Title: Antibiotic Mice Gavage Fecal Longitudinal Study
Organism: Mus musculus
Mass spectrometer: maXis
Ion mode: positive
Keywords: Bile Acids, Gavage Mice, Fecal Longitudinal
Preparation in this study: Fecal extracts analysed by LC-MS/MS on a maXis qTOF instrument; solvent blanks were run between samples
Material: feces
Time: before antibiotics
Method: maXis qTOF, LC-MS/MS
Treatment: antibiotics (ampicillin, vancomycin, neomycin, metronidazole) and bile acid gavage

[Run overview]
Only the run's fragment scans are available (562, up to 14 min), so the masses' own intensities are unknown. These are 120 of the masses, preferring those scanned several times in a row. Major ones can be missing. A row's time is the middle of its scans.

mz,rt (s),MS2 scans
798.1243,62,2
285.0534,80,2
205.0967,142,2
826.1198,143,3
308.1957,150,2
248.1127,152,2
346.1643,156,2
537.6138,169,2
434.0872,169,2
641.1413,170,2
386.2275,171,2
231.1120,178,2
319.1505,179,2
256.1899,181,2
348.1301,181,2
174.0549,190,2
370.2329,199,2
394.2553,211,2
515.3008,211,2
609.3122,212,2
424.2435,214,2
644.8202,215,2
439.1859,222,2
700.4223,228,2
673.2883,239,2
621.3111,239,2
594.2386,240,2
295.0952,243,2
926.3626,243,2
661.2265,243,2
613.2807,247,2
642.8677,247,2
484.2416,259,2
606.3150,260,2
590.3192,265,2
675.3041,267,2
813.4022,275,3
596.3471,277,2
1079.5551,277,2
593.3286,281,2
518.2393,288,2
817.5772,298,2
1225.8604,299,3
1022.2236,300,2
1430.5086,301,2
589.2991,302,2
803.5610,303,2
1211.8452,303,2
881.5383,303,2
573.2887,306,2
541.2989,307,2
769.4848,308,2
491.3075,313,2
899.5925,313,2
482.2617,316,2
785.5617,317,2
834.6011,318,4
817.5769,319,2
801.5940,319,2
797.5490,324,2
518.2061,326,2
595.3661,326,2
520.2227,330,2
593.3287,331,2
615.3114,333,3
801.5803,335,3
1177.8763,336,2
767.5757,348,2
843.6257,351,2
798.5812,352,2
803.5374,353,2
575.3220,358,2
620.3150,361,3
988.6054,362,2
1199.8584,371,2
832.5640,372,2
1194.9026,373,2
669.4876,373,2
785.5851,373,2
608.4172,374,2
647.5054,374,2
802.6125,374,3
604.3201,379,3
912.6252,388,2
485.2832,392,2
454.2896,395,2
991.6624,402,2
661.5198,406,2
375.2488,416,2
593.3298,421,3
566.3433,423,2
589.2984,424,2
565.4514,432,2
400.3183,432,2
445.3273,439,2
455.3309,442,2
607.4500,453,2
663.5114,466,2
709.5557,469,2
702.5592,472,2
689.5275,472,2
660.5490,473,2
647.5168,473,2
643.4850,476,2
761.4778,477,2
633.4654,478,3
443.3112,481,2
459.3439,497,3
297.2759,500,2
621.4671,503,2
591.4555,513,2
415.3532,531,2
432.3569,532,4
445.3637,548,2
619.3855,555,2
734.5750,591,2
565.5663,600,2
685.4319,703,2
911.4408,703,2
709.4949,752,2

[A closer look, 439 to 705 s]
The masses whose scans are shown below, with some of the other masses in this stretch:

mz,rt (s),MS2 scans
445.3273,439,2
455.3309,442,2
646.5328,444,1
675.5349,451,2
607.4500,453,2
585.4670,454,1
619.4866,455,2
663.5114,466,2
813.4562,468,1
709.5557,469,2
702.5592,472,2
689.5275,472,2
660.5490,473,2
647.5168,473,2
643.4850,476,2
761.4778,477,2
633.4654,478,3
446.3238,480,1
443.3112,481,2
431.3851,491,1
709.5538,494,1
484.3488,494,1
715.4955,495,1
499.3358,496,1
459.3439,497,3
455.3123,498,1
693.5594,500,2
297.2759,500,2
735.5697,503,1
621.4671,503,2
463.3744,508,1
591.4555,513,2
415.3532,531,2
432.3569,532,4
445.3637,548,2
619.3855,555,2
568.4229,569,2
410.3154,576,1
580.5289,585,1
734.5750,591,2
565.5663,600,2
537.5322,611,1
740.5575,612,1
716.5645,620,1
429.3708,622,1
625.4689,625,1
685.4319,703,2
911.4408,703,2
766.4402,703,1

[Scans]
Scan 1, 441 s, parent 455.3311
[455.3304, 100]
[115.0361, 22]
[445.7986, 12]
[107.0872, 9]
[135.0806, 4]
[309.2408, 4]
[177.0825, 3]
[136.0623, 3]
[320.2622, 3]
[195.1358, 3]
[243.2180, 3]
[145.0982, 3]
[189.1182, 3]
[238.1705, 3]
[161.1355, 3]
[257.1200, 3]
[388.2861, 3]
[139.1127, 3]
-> Ion formula probably C24H48NaO6+. A better scan would help confirm this.

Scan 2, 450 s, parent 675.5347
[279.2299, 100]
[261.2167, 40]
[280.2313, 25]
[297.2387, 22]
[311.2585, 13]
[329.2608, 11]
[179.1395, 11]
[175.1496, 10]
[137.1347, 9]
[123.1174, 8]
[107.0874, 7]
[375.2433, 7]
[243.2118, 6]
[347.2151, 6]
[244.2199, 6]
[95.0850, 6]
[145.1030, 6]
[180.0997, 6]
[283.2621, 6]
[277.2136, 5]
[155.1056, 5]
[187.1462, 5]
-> Low-mass fragments fit 123.1174 C9H15+, 95.0850 C7H11+. No formula scored well. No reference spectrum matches.

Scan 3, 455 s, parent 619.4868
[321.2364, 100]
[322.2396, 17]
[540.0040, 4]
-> Ion formula probably C36H68NaO6+. A better scan would help confirm this. Much of the strong signal is not assigned to this ion.

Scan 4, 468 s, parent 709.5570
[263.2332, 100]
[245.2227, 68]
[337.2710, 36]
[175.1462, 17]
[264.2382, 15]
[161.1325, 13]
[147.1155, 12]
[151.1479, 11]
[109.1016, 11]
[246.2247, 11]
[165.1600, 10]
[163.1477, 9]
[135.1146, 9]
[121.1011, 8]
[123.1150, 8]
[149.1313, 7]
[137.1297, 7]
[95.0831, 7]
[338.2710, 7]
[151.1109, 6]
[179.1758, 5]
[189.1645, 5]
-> Low-mass fragments fit 163.1477 C12H19+, 161.1325 C12H17+, 151.1479 C11H19+, 121.1011 C9H13+, 109.1016 C8H13+. No formula scored well. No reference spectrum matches.

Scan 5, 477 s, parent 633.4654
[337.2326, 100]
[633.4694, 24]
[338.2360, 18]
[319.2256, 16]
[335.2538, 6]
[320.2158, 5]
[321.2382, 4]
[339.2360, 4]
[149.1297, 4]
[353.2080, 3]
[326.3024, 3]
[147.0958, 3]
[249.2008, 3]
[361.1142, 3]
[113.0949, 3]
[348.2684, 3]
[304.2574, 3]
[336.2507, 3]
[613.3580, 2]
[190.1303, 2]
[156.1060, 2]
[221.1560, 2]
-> Ion formula probably C36H66NaO7+. (p = 0.71).
Peaks:
  633.4694 = C36H66NaO7+ (precursor)
  337.2326 = C18H34NaO4+
  335.2538 = C19H36NaO3+
  321.2382 = C18H34NaO3+
Chance of each structure for C36H66O7 [M+Na]+:
  6% CCCCCC=CCC(O)C(O)CCCCCCCC(=O)OC(CCCCCCCC(=O)O)C(O)CC=CCCCCC (in silico)
  3% CCCCCC=CCC(O)C(O)CCCCCCCC(=O)OC(CC=CCCCCC)C(O)CCCCCCCC(=O)O (in silico)
  3% CCCCCCC(O)CC=CCCCCCCC(O)C(=O)OC(CCCCCCC=CCC(O)CCCCCC)C(=O)O (in silico)
  88% none of these

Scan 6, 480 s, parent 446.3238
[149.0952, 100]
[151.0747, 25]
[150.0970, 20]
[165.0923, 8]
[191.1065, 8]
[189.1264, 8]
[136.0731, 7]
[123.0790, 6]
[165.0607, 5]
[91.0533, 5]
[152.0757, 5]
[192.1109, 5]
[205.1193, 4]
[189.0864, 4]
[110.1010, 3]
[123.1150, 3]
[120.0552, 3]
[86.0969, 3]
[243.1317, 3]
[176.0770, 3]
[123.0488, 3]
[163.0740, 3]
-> Ion C25H45NNaO4+, likely [M+Na]+ of C25H45NO4; structure open. This ion alone may not settle the call. (p = 0.72).
Peaks:
  205.1193 = C11H18NaO2+
  191.1065 = C12H15O2+
  189.1264 = C13H17O+
  151.0747 = C9H11O2+
  149.0952 = C10H13O+
  136.0731 = C6H11NNaO+
  91.0533 = C7H7+

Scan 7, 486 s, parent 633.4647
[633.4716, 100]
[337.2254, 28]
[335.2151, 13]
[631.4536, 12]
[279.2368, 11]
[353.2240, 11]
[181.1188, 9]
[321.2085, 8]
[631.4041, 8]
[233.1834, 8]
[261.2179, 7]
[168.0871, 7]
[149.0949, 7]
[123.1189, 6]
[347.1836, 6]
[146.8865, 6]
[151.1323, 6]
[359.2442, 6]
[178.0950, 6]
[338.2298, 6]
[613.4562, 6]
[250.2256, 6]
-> Ion formula probably C36H66NaO7+. A better scan would help confirm this.

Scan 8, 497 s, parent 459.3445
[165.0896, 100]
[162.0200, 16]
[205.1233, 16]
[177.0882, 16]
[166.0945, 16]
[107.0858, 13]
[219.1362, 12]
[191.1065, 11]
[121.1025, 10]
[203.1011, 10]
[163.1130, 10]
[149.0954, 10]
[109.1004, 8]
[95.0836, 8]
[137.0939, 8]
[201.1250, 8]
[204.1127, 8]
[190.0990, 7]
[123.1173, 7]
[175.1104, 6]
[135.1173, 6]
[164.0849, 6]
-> The ion is C29H47O4+. A better scan would help confirm this.

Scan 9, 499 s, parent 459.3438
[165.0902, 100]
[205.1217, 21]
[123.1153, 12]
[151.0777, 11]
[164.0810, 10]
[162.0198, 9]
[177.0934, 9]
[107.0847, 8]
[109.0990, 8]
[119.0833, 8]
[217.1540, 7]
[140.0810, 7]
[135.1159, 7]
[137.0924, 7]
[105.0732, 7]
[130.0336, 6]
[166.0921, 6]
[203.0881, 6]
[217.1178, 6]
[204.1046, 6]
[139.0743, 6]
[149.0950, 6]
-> Ion C29H47O4+, likely [M+H]+ of C29H46O4; structure open. A better scan would help confirm this. (p = 0.73).
Peaks:
  205.1217 = C13H17O2+
  165.0902 = C10H13O2+
  149.0950 = C10H13O+
  139.0743 = C8H11O2+
  135.1159 = C10H15+
  107.0847 = C8H11+

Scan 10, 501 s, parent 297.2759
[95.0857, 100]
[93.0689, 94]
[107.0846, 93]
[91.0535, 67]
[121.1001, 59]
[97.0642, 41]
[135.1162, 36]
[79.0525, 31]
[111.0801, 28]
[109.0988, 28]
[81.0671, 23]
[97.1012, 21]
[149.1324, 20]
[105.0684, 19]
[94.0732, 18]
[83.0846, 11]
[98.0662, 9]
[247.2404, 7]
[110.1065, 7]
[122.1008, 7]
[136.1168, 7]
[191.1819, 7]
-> Ion C19H37O2+, likely [M+H]+ of C19H36O2; structure open. (p = 0.78). Likely class: Fatty Acyls.
Peaks:
  247.2404 = C18H31+
  149.1324 = C11H17+
  135.1162 = C10H15+
  121.1001 = C9H13+
  111.0801 = C7H11O+
  107.0846 = C8H11+
  97.1012 = C7H13+
  97.0642 = C6H9O+
  95.0857 = C7H11+
  93.0689 = C7H9+
  91.0535 = C7H7+
  83.0846 = C6H11+

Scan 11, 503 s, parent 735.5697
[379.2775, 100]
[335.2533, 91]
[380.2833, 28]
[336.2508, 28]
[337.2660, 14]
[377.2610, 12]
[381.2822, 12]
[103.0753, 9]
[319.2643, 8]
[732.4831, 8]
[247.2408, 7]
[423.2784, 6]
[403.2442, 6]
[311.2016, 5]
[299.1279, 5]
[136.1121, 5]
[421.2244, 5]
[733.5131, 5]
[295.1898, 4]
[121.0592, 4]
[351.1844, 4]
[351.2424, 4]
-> Ion formula probably C42H80NaO8+. A better scan would help confirm this. Much of the strong signal is not assigned to this ion.

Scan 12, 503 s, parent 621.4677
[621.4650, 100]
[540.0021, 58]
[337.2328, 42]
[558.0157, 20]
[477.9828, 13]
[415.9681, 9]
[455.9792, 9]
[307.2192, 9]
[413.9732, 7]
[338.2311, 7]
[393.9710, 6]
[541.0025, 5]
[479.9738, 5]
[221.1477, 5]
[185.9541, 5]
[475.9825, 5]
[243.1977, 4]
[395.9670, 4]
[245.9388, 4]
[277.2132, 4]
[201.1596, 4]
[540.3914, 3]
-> Ion formula probably C35H66NaO7+. A better scan would help confirm this.

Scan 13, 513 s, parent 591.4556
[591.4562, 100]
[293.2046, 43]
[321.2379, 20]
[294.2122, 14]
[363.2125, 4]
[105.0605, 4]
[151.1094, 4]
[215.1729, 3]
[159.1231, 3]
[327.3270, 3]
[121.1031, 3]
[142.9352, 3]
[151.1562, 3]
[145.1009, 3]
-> Ion formula probably C34H64NaO6+. A better scan would help confirm this.

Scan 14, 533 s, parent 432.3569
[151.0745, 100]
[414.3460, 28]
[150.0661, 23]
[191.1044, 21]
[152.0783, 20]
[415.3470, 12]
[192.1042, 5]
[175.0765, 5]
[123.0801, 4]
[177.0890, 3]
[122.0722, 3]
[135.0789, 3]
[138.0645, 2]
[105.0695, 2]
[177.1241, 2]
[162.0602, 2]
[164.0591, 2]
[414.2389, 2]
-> Losses from the precursor: H2O to 414.3460. Formula candidates: C26H46N3O2+, score 0.78. The first would be C26H45N3O2 as [M+H]+. If C26H46N3O2+: assigned product ions: 414.3460 C26H44N3O+, 151.0745 C9H11O2+, 150.0661 C7H8N3O+, 123.0801 C8H11O+. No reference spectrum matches.

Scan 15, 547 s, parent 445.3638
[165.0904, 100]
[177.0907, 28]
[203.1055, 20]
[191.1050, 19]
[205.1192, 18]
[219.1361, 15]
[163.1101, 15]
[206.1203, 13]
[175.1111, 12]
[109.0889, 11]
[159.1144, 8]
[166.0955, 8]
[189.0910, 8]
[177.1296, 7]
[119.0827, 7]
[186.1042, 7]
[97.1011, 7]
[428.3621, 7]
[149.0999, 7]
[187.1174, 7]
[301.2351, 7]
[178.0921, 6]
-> The ion is C29H49O3+. A better scan would help confirm this. (p = 0.91).
Peaks:
  203.1055 = C13H15O2+
  189.0910 = C12H13O2+
  177.0907 = C11H13O2+
  175.1111 = C12H15O+
  165.0904 = C10H13O2+
  97.1011 = C7H13+

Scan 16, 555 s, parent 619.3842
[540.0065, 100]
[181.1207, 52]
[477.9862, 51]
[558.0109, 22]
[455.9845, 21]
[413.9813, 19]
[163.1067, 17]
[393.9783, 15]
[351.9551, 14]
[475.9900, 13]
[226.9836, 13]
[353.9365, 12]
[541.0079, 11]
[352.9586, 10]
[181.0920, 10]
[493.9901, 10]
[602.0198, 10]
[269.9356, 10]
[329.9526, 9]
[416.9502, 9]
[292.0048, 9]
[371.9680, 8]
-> Ion formula probably C35H55O9+. Much of the strong signal is not assigned to this ion.

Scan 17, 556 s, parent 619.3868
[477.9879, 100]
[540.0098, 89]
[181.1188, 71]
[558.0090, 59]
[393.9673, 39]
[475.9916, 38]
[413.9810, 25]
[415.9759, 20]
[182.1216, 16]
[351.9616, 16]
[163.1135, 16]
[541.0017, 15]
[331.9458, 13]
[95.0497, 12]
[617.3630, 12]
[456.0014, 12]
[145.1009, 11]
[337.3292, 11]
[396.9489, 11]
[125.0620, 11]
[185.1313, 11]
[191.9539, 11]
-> Low-mass fragments fit 145.1009 C11H13+, 95.0497 C6H7O+. No formula scored well. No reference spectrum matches.

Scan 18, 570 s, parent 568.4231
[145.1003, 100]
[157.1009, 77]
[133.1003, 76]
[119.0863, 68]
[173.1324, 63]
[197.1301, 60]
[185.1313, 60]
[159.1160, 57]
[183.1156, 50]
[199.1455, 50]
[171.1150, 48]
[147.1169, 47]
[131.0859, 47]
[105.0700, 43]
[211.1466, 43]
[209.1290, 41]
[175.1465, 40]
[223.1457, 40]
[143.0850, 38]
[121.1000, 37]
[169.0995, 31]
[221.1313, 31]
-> Low-mass fragments fit 173.1324 C13H17+, 159.1160 C12H15+, 157.1009 C12H13+, 147.1169 C11H15+, 145.1003 C11H13+, 143.0850 C11H11+, 133.1003 C10H13+, 131.0859 C10H11+, 119.0863 C9H11+, 105.0700 C8H9+. No formula scored well. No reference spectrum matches.

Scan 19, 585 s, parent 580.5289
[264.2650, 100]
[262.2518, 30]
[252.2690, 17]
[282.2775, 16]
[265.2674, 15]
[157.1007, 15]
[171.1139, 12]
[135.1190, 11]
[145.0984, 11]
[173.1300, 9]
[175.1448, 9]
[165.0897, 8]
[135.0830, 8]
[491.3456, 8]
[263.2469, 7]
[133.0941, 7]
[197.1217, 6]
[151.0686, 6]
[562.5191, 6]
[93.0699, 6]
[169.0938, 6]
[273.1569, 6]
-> The ion is C36H70NO4+. Much of the strong signal is not assigned to this ion.

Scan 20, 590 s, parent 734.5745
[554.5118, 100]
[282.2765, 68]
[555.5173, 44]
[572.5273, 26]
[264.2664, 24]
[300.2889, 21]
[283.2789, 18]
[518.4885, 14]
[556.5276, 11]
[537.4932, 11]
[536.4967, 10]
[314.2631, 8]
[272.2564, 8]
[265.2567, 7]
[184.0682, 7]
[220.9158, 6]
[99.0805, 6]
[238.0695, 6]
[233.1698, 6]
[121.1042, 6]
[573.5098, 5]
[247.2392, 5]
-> The ion is C40H80NO10+. A better scan would help confirm this.

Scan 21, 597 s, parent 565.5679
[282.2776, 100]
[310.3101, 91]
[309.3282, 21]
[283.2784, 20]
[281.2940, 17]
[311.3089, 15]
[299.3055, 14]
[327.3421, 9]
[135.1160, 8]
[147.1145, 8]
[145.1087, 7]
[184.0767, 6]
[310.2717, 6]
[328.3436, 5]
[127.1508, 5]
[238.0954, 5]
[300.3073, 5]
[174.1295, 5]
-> [M+H]+ of C36H72N2O2; probably N-[2-(hexadecanoylamino)ethyl]octadecanamide, CCCCCCCCCCCCCCCCCC(=O)NCCNC(=O)CCCCCCCCCCCCCCC or a near isomer. (p = 0.72). Likely class: Fatty Acyls.
Peaks:
  310.3101 = C20H40NO+
  310.2717 = C19H36NO2+
  299.3055 = C18H39N2O+
  282.2776 = C18H36NO+
  281.2940 = C18H37N2+
  135.1160 = C10H15+

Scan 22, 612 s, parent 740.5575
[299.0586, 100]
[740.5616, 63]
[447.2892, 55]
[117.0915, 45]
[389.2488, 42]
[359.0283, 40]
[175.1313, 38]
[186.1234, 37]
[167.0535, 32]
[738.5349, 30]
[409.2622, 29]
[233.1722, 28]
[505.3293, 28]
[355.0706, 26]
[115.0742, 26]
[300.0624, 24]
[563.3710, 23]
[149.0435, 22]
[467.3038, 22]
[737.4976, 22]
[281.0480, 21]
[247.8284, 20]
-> Low-mass fragments fit 117.0915 C6H13O2+. No formula scored well. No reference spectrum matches.

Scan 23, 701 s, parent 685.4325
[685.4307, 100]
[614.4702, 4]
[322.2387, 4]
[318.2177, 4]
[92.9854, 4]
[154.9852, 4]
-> Ion formula probably C42H63NaO4P+. This ion alone may not settle the call.

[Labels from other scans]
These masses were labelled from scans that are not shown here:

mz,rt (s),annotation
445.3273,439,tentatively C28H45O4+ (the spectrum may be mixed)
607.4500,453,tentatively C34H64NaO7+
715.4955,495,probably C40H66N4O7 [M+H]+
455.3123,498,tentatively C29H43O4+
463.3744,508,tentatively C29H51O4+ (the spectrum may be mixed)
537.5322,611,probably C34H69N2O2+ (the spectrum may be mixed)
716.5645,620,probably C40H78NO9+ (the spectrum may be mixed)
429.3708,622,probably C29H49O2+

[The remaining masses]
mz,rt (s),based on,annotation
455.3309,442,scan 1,tentatively C24H48NaO6+
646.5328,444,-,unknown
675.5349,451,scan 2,unknown
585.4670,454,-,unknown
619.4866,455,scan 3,tentatively C36H68NaO6+ (the spectrum may be mixed)
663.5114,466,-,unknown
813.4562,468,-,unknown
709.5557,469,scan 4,unknown
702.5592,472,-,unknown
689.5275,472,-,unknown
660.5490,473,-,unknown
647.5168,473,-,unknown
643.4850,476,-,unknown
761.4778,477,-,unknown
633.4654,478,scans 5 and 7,tentatively C36H66NaO7+
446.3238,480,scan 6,probably C25H45NO4 [M+Na]+
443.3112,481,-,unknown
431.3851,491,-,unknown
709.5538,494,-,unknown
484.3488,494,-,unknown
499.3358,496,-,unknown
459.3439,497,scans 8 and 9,probably C29H46O4 [M+H]+
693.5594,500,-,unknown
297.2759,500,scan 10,probably C19H36O2 [M+H]+
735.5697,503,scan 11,tentatively C42H80NaO8+ (the spectrum may be mixed)
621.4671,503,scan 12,tentatively C35H66NaO7+
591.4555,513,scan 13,tentatively C34H64NaO6+
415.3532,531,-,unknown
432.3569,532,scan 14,unknown
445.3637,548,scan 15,probably C29H49O3+
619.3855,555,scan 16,tentatively C35H55O9+ (the spectrum may be mixed)
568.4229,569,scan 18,unknown
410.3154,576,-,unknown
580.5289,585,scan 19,probably C36H70NO4+ (the spectrum may be mixed)
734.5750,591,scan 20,probably C40H80NO10+
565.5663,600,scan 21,"likely N-[2-(hexadecanoylamino)ethyl]octadecanamide or an isomer, C36H72N2O2 [M+H]+, usually a lab contaminant"
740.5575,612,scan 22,unknown
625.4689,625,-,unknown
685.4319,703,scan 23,tentatively C42H63NaO4P+
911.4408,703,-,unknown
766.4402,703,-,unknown